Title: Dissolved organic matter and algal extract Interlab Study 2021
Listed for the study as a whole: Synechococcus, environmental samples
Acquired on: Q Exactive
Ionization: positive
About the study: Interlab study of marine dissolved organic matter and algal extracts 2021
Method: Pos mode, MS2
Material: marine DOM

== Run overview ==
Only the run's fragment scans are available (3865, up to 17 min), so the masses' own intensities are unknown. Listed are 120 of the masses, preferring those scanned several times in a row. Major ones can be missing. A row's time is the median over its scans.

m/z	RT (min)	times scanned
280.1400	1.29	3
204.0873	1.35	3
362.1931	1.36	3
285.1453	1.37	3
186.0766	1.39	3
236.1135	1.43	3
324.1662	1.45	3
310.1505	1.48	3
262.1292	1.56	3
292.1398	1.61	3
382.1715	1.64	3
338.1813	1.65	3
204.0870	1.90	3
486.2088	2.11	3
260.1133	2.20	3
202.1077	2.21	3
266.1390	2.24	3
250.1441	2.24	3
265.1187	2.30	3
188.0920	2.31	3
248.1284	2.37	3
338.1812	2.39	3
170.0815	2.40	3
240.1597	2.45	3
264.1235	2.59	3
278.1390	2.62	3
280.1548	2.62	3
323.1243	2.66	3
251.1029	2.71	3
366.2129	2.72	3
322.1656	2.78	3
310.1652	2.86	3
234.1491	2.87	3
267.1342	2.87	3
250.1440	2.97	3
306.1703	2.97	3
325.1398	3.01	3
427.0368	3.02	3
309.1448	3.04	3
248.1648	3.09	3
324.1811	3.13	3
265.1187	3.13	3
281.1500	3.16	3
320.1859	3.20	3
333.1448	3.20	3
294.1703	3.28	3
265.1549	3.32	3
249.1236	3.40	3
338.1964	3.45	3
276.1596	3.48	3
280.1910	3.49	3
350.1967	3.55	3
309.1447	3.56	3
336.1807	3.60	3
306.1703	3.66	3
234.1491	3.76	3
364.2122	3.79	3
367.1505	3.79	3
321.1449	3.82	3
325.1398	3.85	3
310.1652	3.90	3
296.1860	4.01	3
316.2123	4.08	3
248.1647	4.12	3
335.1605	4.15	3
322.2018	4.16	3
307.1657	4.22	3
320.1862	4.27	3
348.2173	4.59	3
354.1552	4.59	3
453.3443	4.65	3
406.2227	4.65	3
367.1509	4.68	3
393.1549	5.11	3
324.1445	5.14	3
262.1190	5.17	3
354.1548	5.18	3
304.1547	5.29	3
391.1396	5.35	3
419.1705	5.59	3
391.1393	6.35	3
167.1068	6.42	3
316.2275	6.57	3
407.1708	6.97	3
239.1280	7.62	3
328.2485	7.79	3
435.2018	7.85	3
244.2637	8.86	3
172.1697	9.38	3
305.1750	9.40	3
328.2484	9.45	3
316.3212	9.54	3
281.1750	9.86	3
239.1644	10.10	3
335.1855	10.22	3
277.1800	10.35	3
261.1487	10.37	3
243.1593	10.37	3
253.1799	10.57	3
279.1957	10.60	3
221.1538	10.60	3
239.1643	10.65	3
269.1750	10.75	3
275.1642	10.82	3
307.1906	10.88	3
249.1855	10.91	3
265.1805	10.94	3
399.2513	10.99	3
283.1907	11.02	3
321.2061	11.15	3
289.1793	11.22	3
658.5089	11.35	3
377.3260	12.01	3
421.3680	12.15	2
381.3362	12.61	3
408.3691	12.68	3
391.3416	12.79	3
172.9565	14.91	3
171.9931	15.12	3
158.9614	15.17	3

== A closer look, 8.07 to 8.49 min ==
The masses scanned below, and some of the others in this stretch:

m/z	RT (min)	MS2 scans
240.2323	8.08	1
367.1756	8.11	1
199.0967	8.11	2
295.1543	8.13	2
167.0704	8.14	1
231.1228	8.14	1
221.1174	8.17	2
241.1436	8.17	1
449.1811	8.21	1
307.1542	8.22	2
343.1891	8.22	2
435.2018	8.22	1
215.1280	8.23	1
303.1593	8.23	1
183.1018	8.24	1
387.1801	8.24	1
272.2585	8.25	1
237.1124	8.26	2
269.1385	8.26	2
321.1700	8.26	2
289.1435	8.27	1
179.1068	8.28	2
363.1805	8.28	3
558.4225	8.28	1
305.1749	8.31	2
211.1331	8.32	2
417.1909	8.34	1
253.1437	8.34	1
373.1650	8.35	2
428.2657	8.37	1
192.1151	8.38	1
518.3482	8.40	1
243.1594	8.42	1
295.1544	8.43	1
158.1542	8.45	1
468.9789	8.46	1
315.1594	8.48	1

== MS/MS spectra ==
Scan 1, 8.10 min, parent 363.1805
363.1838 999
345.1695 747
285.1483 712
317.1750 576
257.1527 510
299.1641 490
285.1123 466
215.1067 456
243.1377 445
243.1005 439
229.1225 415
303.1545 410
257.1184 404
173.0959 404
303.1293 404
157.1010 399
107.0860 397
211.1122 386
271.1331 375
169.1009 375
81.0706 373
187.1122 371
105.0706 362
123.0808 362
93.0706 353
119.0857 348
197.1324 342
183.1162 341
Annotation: Ion C20H27O6+, likely [M+H]+ of C20H26O6; structure open. (p = 0.87).
Peak assignments: 363.1838 C20H27O6+ (precursor); 345.1695 C20H25O5+ (loss of H2O); 317.1750 C19H25O4+ (loss of CH2O2); 299.1641 C19H23O3+ (loss of CH2O2 + H2O); 285.1483 C18H21O3+ (loss of C2H6O3); 285.1123 C17H17O4+; 271.1331 C17H19O3+ (loss of C3H8O3); 257.1184 C16H17O3+; 243.1377 C16H19O2+; 229.1225 C15H17O2+; 215.1067 C14H15O2+; 211.1122 C15H15O+; 197.1324 C15H17+; 187.1122 C13H15O+; 173.0959 C12H13O+; 169.1009 C13H13+; 157.1010 C12H13+; 119.0857 C9H11+; 107.0860 C8H11+; 105.0706 C8H9+; 93.0706 C7H9+; 81.0706 C6H9+

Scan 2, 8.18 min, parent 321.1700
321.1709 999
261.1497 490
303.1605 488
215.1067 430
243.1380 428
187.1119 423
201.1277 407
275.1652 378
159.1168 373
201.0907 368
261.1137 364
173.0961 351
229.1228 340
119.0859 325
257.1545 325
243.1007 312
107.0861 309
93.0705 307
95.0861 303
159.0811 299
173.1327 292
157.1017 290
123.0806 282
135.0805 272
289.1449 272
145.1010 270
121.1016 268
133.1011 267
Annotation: Composition C18H25O5+; not identified further. (p = 0.99).
Peak assignments: 321.1709 C18H25O5+ (precursor); 303.1605 C18H23O4+ (loss of H2O); 289.1449 C17H21O4+ (loss of CH4O); 275.1652 C17H23O3+ (loss of CH2O2); 261.1497 C16H21O3+ (loss of C2H4O2); 261.1137 C15H17O4+ (loss of C3H8O); 257.1545 C17H21O2+ (loss of CH2O2 + H2O); 243.1380 C16H19O2+ (loss of C2H6O3); 229.1228 C15H17O2+ (loss of C3H8O3); 215.1067 C14H15O2+; 201.1277 C14H17O+; 201.0907 C13H13O2+; 187.1119 C13H15O+; 173.1327 C13H17+; 173.0961 C12H13O+; 159.1168 C12H15+; 159.0811 C11H11O+; 157.1017 C12H13+; 145.1010 C11H13+; 135.0805 C9H11O+; 119.0859 C9H11+; 107.0861 C8H11+; 95.0861 C7H11+; 93.0705 C7H9+

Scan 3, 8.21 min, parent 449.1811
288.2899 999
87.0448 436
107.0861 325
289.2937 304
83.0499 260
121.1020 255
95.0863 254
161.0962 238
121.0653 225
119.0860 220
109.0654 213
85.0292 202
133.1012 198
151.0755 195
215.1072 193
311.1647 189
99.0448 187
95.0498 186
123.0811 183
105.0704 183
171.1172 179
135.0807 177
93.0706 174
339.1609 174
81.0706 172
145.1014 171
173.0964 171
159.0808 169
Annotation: By mass alone: 171.1172 C13H15+, 145.1014 C11H13+, 119.0860 C9H11+, 109.0654 C7H9O+, 107.0861 C8H11+, 105.0704 C8H9+, 99.0448 C5H7O2+, 95.0863 C7H11+, 95.0498 C6H7O+, 93.0706 C7H9+, 87.0448 C4H7O2+, 85.0292 C4H5O2+, 83.0499 C5H7O+, 81.0706 C6H9+.

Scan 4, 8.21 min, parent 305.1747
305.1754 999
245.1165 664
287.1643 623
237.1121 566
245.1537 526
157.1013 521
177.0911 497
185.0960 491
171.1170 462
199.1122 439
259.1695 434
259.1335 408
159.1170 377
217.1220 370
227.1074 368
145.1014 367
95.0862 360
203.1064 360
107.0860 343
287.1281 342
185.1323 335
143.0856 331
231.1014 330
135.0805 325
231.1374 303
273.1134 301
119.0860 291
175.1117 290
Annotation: Ion formula probably C18H25O4+. (p = 0.88).
Peak assignments: 305.1754 C18H25O4+ (precursor); 287.1643 C18H23O3+ (loss of H2O); 259.1695 C17H23O2+ (loss of CH2O2); 259.1335 C16H19O3+ (loss of C2H6O); 245.1537 C16H21O2+ (loss of C2H4O2); 237.1121 C13H17O4+ (loss of C5H8); 231.1014 C14H15O3+ (loss of C4H10O); 227.1074 C15H15O2+; 217.1220 C14H17O2+ (loss of C4H8O2); 203.1064 C13H15O2+; 199.1122 C14H15O+; 185.1323 C14H17+; 185.0960 C13H13O+; 177.0911 C11H13O2+; 175.1117 C12H15O+; 171.1170 C13H15+; 159.1170 C12H15+; 157.1013 C12H13+; 145.1014 C11H13+; 143.0856 C11H11+; 135.0805 C9H11O+; 119.0860 C9H11+; 107.0860 C8H11+; 95.0862 C7H11+

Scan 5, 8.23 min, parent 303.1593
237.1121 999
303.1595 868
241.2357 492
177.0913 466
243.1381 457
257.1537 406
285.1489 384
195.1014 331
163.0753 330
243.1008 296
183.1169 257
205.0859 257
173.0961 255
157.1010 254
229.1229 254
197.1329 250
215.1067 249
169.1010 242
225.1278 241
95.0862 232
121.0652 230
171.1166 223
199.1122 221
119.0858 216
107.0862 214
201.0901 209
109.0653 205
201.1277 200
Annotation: Composition C18H23O4+; not identified further. (p = 0.99).
Peak assignments: 303.1595 C18H23O4+ (precursor); 285.1489 C18H21O3+ (loss of H2O); 257.1537 C17H21O2+ (loss of CH2O2); 243.1381 C16H19O2+ (loss of C2H4O2); 237.1121 C13H17O4+ (loss of C5H6); 229.1229 C15H17O2+ (loss of C3H6O2); 225.1278 C16H17O+ (loss of C2H6O3); 215.1067 C14H15O2+ (loss of C4H8O2); 205.0859 C12H13O3+ (loss of C6H10O); 201.1277 C14H17O+; 199.1122 C14H15O+; 197.1329 C15H17+; 195.1014 C11H15O3+; 183.1169 C14H15+; 177.0913 C11H13O2+; 173.0961 C12H13O+; 171.1166 C13H15+; 169.1010 C13H13+; 163.0753 C10H11O2+; 157.1010 C12H13+; 121.0652 C8H9O+; 119.0858 C9H11+; 109.0653 C7H9O+; 107.0862 C8H11+; 95.0862 C7H11+

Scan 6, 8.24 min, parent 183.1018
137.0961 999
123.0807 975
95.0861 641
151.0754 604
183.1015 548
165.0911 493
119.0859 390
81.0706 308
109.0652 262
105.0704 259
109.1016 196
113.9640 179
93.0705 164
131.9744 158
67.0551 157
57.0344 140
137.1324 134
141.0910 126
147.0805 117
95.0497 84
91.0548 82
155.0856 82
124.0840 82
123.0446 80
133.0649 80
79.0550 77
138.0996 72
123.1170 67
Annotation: Composition C10H15O3+; not identified further. (p = 1.00).
Peak assignments: 183.1015 C10H15O3+ (precursor); 165.0911 C10H13O2+ (loss of H2O); 151.0754 C9H11O2+ (loss of CH4O); 147.0805 C10H11O+ (loss of 2 H2O); 141.0910 C8H13O2+ (loss of C2H2O); 137.0961 C9H13O+ (loss of CH2O2); 133.0649 C9H9O+; 123.0446 C7H7O2+ (loss of C3H8O); 119.0859 C9H11+ (loss of CH2O2 + H2O); 109.1016 C8H13+ (loss of C2H2O3); 109.0652 C7H9O+ (loss of C3H6O2); 105.0704 C8H9+ (loss of C2H6O3); 95.0861 C7H11+ (loss of C3H4O3); 95.0497 C6H7O+ (loss of C4H8O2); 93.0705 C7H9+ (loss of C3H6O3); 91.0548 C7H7+ (loss of C3H8O3); 81.0706 C6H9+; 79.0550 C6H7+; 67.0551 C5H7+; 57.0344 C3H5O+

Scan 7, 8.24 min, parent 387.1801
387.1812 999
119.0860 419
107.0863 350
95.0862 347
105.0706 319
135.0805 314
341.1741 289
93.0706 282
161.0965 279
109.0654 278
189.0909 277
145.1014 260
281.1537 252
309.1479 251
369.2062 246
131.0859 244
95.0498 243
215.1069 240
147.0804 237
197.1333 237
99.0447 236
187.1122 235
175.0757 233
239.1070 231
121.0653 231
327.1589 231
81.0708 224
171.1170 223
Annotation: Composition C22H27O6+; not identified further. (p = 0.97).
Peak assignments: 387.1812 C22H27O6+ (precursor); 341.1741 C21H25O4+ (loss of CH2O2); 327.1589 C20H23O4+ (loss of C2H4O2); 309.1479 C20H21O3+ (loss of C2H6O3); 281.1537 C19H21O2+; 239.1070 C16H15O2+; 215.1069 C14H15O2+; 197.1333 C15H17+; 189.0909 C12H13O2+; 187.1122 C13H15O+; 175.0757 C11H11O2+; 171.1170 C13H15+; 161.0965 C11H13O+; 147.0804 C10H11O+; 145.1014 C11H13+; 135.0805 C9H11O+; 131.0859 C10H11+; 121.0653 C8H9O+; 119.0860 C9H11+; 109.0654 C7H9O+; 107.0863 C8H11+; 105.0706 C8H9+; 99.0447 C5H7O2+; 95.0862 C7H11+; 95.0498 C6H7O+; 93.0706 C7H9+; 81.0708 C6H9+

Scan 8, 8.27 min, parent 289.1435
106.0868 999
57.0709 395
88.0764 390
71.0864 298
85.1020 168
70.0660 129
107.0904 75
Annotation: By mass alone: 106.0868 C4H12NO2+, 88.0764 C4H10NO+, 85.1020 C6H13+, 71.0864 C5H11+, 70.0660 C4H8N+, 57.0709 C4H9+.

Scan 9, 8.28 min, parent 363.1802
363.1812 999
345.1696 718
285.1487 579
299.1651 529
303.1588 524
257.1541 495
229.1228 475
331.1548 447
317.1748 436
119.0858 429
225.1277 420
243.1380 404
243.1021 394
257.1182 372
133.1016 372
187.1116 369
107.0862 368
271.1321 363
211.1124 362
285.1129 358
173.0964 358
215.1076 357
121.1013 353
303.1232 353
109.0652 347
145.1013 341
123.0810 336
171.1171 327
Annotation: Ion C20H27O6+, likely [M+H]+ of C20H26O6; structure open. (p = 0.76).
Peak assignments: 363.1812 C20H27O6+ (precursor); 345.1696 C20H25O5+ (loss of H2O); 331.1548 C19H23O5+ (loss of CH4O); 317.1748 C19H25O4+ (loss of CH2O2); 303.1588 C18H23O4+ (loss of C2H4O2); 303.1232 C17H19O5+ (loss of C3H8O); 299.1651 C19H23O3+ (loss of CH2O2 + H2O); 285.1487 C18H21O3+ (loss of C2H6O3); 285.1129 C17H17O4+; 257.1541 C17H21O2+; 257.1182 C16H17O3+; 243.1380 C16H19O2+; 243.1021 C15H15O3+; 229.1228 C15H17O2+; 225.1277 C16H17O+; 215.1076 C14H15O2+; 211.1124 C15H15O+; 187.1116 C13H15O+; 173.0964 C12H13O+; 171.1171 C13H15+; 145.1013 C11H13+; 119.0858 C9H11+; 109.0652 C7H9O+; 107.0862 C8H11+

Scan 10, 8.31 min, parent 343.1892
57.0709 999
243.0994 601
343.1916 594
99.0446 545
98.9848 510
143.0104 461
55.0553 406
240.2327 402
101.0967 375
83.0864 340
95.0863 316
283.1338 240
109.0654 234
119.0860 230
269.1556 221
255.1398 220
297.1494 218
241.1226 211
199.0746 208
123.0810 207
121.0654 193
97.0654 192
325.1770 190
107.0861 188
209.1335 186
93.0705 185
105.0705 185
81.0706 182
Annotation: Composition C21H27O4+; not identified further. Possibly formed in the source. (p = 0.97).
Peak assignments: 343.1916 C21H27O4+ (precursor); 297.1494 C19H21O3+ (loss of C2H6O); 283.1338 C18H19O3+ (loss of C3H8O); 269.1556 C18H21O2+ (loss of C3H6O2); 255.1398 C17H19O2+ (loss of C4H8O2); 241.1226 C16H17O2+; 209.1335 C16H17+; 121.0654 C8H9O+; 119.0860 C9H11+; 109.0654 C7H9O+; 107.0861 C8H11+; 105.0705 C8H9+; 101.0967 C6H13O+; 99.0446 C5H7O2+; 97.0654 C6H9O+; 95.0863 C7H11+; 93.0705 C7H9+; 83.0864 C6H11+; 81.0706 C6H9+; 57.0709 C4H9+; 55.0553 C4H7+

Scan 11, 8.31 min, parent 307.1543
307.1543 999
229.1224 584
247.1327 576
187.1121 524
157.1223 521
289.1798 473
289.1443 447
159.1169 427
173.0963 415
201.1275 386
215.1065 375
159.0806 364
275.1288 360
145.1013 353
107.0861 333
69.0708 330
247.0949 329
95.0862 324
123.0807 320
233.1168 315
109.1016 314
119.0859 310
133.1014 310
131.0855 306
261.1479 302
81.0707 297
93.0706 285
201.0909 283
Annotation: Composition C17H23O5+; not identified further. (p = 1.00).
Peak assignments: 307.1543 C17H23O5+ (precursor); 289.1443 C17H21O4+ (loss of H2O); 275.1288 C16H19O4+ (loss of CH4O); 247.1327 C15H19O3+ (loss of C2H4O2); 233.1168 C14H17O3+ (loss of C3H6O2); 229.1224 C15H17O2+ (loss of C2H6O3); 215.1065 C14H15O2+ (loss of C3H8O3); 201.1275 C14H17O+; 201.0909 C13H13O2+; 187.1121 C13H15O+; 173.0963 C12H13O+; 159.1169 C12H15+; 159.0806 C11H11O+; 157.1223 C9H17O2+; 145.1013 C11H13+; 131.0855 C10H11+; 119.0859 C9H11+; 109.1016 C8H13+; 107.0861 C8H11+; 95.0862 C7H11+; 93.0706 C7H9+; 81.0707 C6H9+; 69.0708 C5H9+

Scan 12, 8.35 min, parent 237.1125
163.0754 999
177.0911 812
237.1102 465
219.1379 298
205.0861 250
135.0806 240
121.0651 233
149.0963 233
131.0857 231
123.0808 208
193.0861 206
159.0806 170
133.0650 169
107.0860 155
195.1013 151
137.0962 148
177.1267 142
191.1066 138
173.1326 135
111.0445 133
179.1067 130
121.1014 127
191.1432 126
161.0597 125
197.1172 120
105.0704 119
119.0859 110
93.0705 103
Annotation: Composition C13H17O4+; not identified further. (p = 1.00).
Peak assignments: 237.1102 C13H17O4+ (precursor); 205.0861 C12H13O3+ (loss of CH4O); 195.1013 C11H15O3+ (loss of C2H2O); 193.0861 C11H13O3+ (loss of C2H4O); 191.1066 C12H15O2+ (loss of CH2O2); 179.1067 C11H15O2+ (loss of C2H2O2); 177.0911 C11H13O2+ (loss of C2H4O2); 163.0754 C10H11O2+ (loss of C3H6O2); 161.0597 C10H9O2+ (loss of C3H8O2); 159.0806 C11H11O+ (loss of C2H6O3); 149.0963 C10H13O+ (loss of C3H4O3); 137.0962 C9H13O+; 135.0806 C9H11O+; 133.0650 C9H9O+; 131.0857 C10H11+; 121.0651 C8H9O+; 119.0859 C9H11+; 111.0445 C6H7O2+; 107.0860 C8H11+; 105.0704 C8H9+; 93.0705 C7H9+

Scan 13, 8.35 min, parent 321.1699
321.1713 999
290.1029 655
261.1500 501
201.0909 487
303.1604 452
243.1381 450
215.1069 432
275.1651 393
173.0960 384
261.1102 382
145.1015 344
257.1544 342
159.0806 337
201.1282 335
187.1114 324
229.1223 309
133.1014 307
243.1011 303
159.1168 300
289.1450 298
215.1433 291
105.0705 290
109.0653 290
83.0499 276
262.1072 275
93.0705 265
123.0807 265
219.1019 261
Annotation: Ion C18H25O5+, likely [M+H]+ of C18H24O5; structure open. This scan alone may not settle the call. (p = 0.79).
Peak assignments: 321.1713 C18H25O5+ (precursor); 303.1604 C18H23O4+ (loss of H2O); 289.1450 C17H21O4+ (loss of CH4O); 275.1651 C17H23O3+ (loss of CH2O2); 261.1500 C16H21O3+ (loss of C2H4O2); 257.1544 C17H21O2+ (loss of CH2O2 + H2O); 243.1381 C16H19O2+ (loss of C2H6O3); 243.1011 C15H15O3+; 229.1223 C15H17O2+ (loss of C3H8O3); 219.1019 C13H15O3+; 215.1433 C15H19O+; 215.1069 C14H15O2+; 201.1282 C14H17O+; 201.0909 C13H13O2+; 187.1114 C13H15O+; 173.0960 C12H13O+; 159.1168 C12H15+; 159.0806 C11H11O+; 145.1015 C11H13+; 109.0653 C7H9O+; 105.0705 C8H9+; 93.0705 C7H9+; 83.0499 C5H7O+

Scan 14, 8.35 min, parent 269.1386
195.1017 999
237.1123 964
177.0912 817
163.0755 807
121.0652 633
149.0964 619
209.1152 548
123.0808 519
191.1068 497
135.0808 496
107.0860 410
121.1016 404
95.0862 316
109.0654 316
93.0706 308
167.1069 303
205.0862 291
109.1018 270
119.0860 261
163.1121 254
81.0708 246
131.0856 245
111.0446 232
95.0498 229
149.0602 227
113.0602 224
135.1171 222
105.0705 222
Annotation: Ion C14H21O5+, likely [M+H]+ of C14H20O5; structure open. (p = 0.85).
Peak assignments: 237.1123 C13H17O4+ (loss of CH4O); 205.0862 C12H13O3+; 195.1017 C11H15O3+ (loss of C3H6O2); 191.1068 C12H15O2+ (loss of C2H6O3); 177.0912 C11H13O2+ (loss of C3H8O3); 167.1069 C10H15O2+; 163.1121 C11H15O+; 163.0755 C10H11O2+; 149.0964 C10H13O+; 149.0602 C9H9O2+; 135.1171 C10H15+; 135.0808 C9H11O+; 131.0856 C10H11+; 121.0652 C8H9O+; 119.0860 C9H11+; 113.0602 C6H9O2+; 111.0446 C6H7O2+; 109.1018 C8H13+; 109.0654 C7H9O+; 107.0860 C8H11+; 105.0705 C8H9+; 95.0862 C7H11+; 95.0498 C6H7O+; 93.0706 C7H9+; 81.0708 C6H9+

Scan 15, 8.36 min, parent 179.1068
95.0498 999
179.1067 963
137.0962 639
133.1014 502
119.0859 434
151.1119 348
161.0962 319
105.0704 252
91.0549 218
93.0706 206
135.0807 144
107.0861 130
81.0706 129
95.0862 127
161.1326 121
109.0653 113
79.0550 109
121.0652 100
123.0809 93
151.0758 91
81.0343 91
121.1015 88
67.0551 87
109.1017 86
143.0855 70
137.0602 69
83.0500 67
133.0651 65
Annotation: Composition C11H15O2+; not identified further. (p = 1.00).
Peak assignments: 179.1067 C11H15O2+ (precursor); 161.0962 C11H13O+ (loss of H2O); 151.1119 C10H15O+ (loss of CO); 151.0758 C9H11O2+ (loss of C2H4); 143.0855 C11H11+ (loss of 2 H2O); 137.0962 C9H13O+ (loss of C2H2O); 137.0602 C8H9O2+ (loss of C3H6); 135.0807 C9H11O+ (loss of C2H4O); 133.0651 C9H9O+ (loss of C2H6O); 121.0652 C8H9O+ (loss of C3H6O); 119.0859 C9H11+ (loss of C2H4O2); 109.1017 C8H13+ (loss of C3H2O2); 109.0653 C7H9O+ (loss of C4H6O); 107.0861 C8H11+ (loss of C3H4O2); 105.0704 C8H9+ (loss of C3H6O2); 95.0862 C7H11+ (loss of C4H4O2); 95.0498 C6H7O+ (loss of C5H8O); 93.0706 C7H9+ (loss of C4H6O2); 91.0549 C7H7+ (loss of C4H8O2); 83.0500 C5H7O+ (loss of C6H8O); 81.0706 C6H9+ (loss of C5H6O2); 81.0343 C5H5O+ (loss of C6H10O); 79.0550 C6H7+; 67.0551 C5H7+

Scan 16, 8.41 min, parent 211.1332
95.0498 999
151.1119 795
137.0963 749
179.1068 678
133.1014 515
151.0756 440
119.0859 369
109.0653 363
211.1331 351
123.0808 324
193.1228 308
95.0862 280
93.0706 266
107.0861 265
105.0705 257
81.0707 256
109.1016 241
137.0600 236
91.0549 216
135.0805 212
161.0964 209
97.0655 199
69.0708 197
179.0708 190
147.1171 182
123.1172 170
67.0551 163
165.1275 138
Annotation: Composition C12H19O3+; not identified further. (p = 1.00).
Peak assignments: 211.1331 C12H19O3+ (precursor); 193.1228 C12H17O2+ (loss of H2O); 179.1068 C11H15O2+ (loss of CH4O); 165.1275 C11H17O+ (loss of CH2O2); 161.0964 C11H13O+; 151.1119 C10H15O+ (loss of C2H4O2); 151.0756 C9H11O2+ (loss of C3H8O); 147.1171 C11H15+ (loss of CH2O2 + H2O); 137.0963 C9H13O+ (loss of C3H6O2); 137.0600 C8H9O2+ (loss of C4H10O); 135.0805 C9H11O+ (loss of C3H8O2); 123.1172 C9H15+ (loss of C3H4O3); 119.0859 C9H11+ (loss of C3H8O3); 109.1016 C8H13+; 109.0653 C7H9O+; 107.0861 C8H11+; 105.0705 C8H9+; 97.0655 C6H9O+; 95.0862 C7H11+; 95.0498 C6H7O+; 93.0706 C7H9+; 91.0549 C7H7+; 81.0707 C6H9+; 69.0708 C5H9+; 67.0551 C5H7+

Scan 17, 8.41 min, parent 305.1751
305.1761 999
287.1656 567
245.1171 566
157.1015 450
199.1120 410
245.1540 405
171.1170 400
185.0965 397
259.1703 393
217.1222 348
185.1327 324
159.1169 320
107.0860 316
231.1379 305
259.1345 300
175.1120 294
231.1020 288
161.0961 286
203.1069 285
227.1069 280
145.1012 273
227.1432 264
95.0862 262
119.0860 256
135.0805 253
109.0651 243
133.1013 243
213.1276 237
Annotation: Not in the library, but it fragments like Damsin (C=C1C(=O)OC2C1CCC(C)C1CCC(=O)C12C) offset by +56.0262 = +C3H4O. 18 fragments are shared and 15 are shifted. So [M+H]+ of C18H24O4. The link is tentative.
Peak assignments: 305.1761 C18H25O4+ (precursor); 287.1656 C18H23O3+ (loss of H2O); 259.1703 C17H23O2+ (loss of CH2O2); 245.1540 C16H21O2+ (loss of C2H4O2); 245.1171 C15H17O3+ (loss of C3H8O); 231.1379 C15H19O2+ (loss of C3H6O2); 231.1020 C14H15O3+ (loss of C4H10O); 227.1432 C16H19O+ (loss of C2H6O3); 227.1069 C15H15O2+; 217.1222 C14H17O2+ (loss of C4H8O2); 213.1276 C15H17O+ (loss of C3H8O3); 203.1069 C13H15O2+; 199.1120 C14H15O+; 185.1327 C14H17+; 185.0965 C13H13O+; 175.1120 C12H15O+; 171.1170 C13H15+; 161.0961 C11H13O+; 159.1169 C12H15+; 157.1015 C12H13+; 145.1012 C11H13+; 135.0805 C9H11O+; 119.0860 C9H11+; 109.0651 C7H9O+; 107.0860 C8H11+; 95.0862 C7H11+

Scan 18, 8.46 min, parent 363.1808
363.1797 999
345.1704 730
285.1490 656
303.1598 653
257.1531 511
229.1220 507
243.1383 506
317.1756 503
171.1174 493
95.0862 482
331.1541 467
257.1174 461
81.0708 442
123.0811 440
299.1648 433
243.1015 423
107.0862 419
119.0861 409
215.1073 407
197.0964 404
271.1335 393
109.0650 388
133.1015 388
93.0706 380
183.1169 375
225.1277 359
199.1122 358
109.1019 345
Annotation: Ion C20H27O6+, likely [M+H]+ of C20H26O6; structure open. (p = 0.87).
Peak assignments: 363.1797 C20H27O6+ (precursor); 345.1704 C20H25O5+ (loss of H2O); 331.1541 C19H23O5+ (loss of CH4O); 317.1756 C19H25O4+ (loss of CH2O2); 303.1598 C18H23O4+ (loss of C2H4O2); 299.1648 C19H23O3+ (loss of CH2O2 + H2O); 285.1490 C18H21O3+ (loss of C2H6O3); 271.1335 C17H19O3+ (loss of C3H8O3); 257.1531 C17H21O2+; 257.1174 C16H17O3+; 243.1383 C16H19O2+; 243.1015 C15H15O3+; 229.1220 C15H17O2+; 225.1277 C16H17O+; 215.1073 C14H15O2+; 199.1122 C14H15O+; 197.0964 C14H13O+; 183.1169 C14H15+; 171.1174 C13H15+; 119.0861 C9H11+; 109.1019 C8H13+; 109.0650 C7H9O+; 107.0862 C8H11+; 95.0862 C7H11+; 93.0706 C7H9+; 81.0708 C6H9+

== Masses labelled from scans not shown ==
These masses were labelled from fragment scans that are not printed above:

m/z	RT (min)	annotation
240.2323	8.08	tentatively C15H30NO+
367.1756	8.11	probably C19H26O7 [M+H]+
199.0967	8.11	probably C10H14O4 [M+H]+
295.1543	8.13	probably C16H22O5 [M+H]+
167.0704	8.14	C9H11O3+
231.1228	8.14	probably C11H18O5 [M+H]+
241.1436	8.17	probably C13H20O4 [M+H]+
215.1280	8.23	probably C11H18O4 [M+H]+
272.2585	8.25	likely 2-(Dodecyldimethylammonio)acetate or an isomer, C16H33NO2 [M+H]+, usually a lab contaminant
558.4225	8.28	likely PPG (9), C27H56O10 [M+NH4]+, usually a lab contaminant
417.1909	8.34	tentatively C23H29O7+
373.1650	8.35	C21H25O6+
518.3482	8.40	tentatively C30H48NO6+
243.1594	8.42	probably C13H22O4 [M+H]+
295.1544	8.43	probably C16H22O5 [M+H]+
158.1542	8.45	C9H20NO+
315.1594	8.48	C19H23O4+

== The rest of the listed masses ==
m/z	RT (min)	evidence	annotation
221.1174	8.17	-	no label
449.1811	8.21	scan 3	no label
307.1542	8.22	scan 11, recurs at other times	C17H23O5+ (perhaps background, or a peak's tail)
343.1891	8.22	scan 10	probably C21H27O4+
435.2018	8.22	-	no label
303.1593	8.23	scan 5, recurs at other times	C18H23O4+ (perhaps background, or a peak's tail)
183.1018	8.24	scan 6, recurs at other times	C10H15O3+ (perhaps background, or a peak's tail)
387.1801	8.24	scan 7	C22H27O6+
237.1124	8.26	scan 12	C13H17O4+
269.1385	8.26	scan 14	probably C14H20O5 [M+H]+
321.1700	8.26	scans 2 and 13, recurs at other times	probably C18H24O5 [M+H]+ (perhaps background, or a peak's tail)
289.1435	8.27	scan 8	no label
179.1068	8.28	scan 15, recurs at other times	C11H15O2+ (perhaps background, or a peak's tail)
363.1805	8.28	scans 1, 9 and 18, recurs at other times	probably C20H26O6 [M+H]+ (perhaps background, or a peak's tail)
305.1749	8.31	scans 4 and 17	probably C18H24O4 [M+H]+
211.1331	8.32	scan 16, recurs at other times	C12H19O3+ (perhaps background, or a peak's tail)
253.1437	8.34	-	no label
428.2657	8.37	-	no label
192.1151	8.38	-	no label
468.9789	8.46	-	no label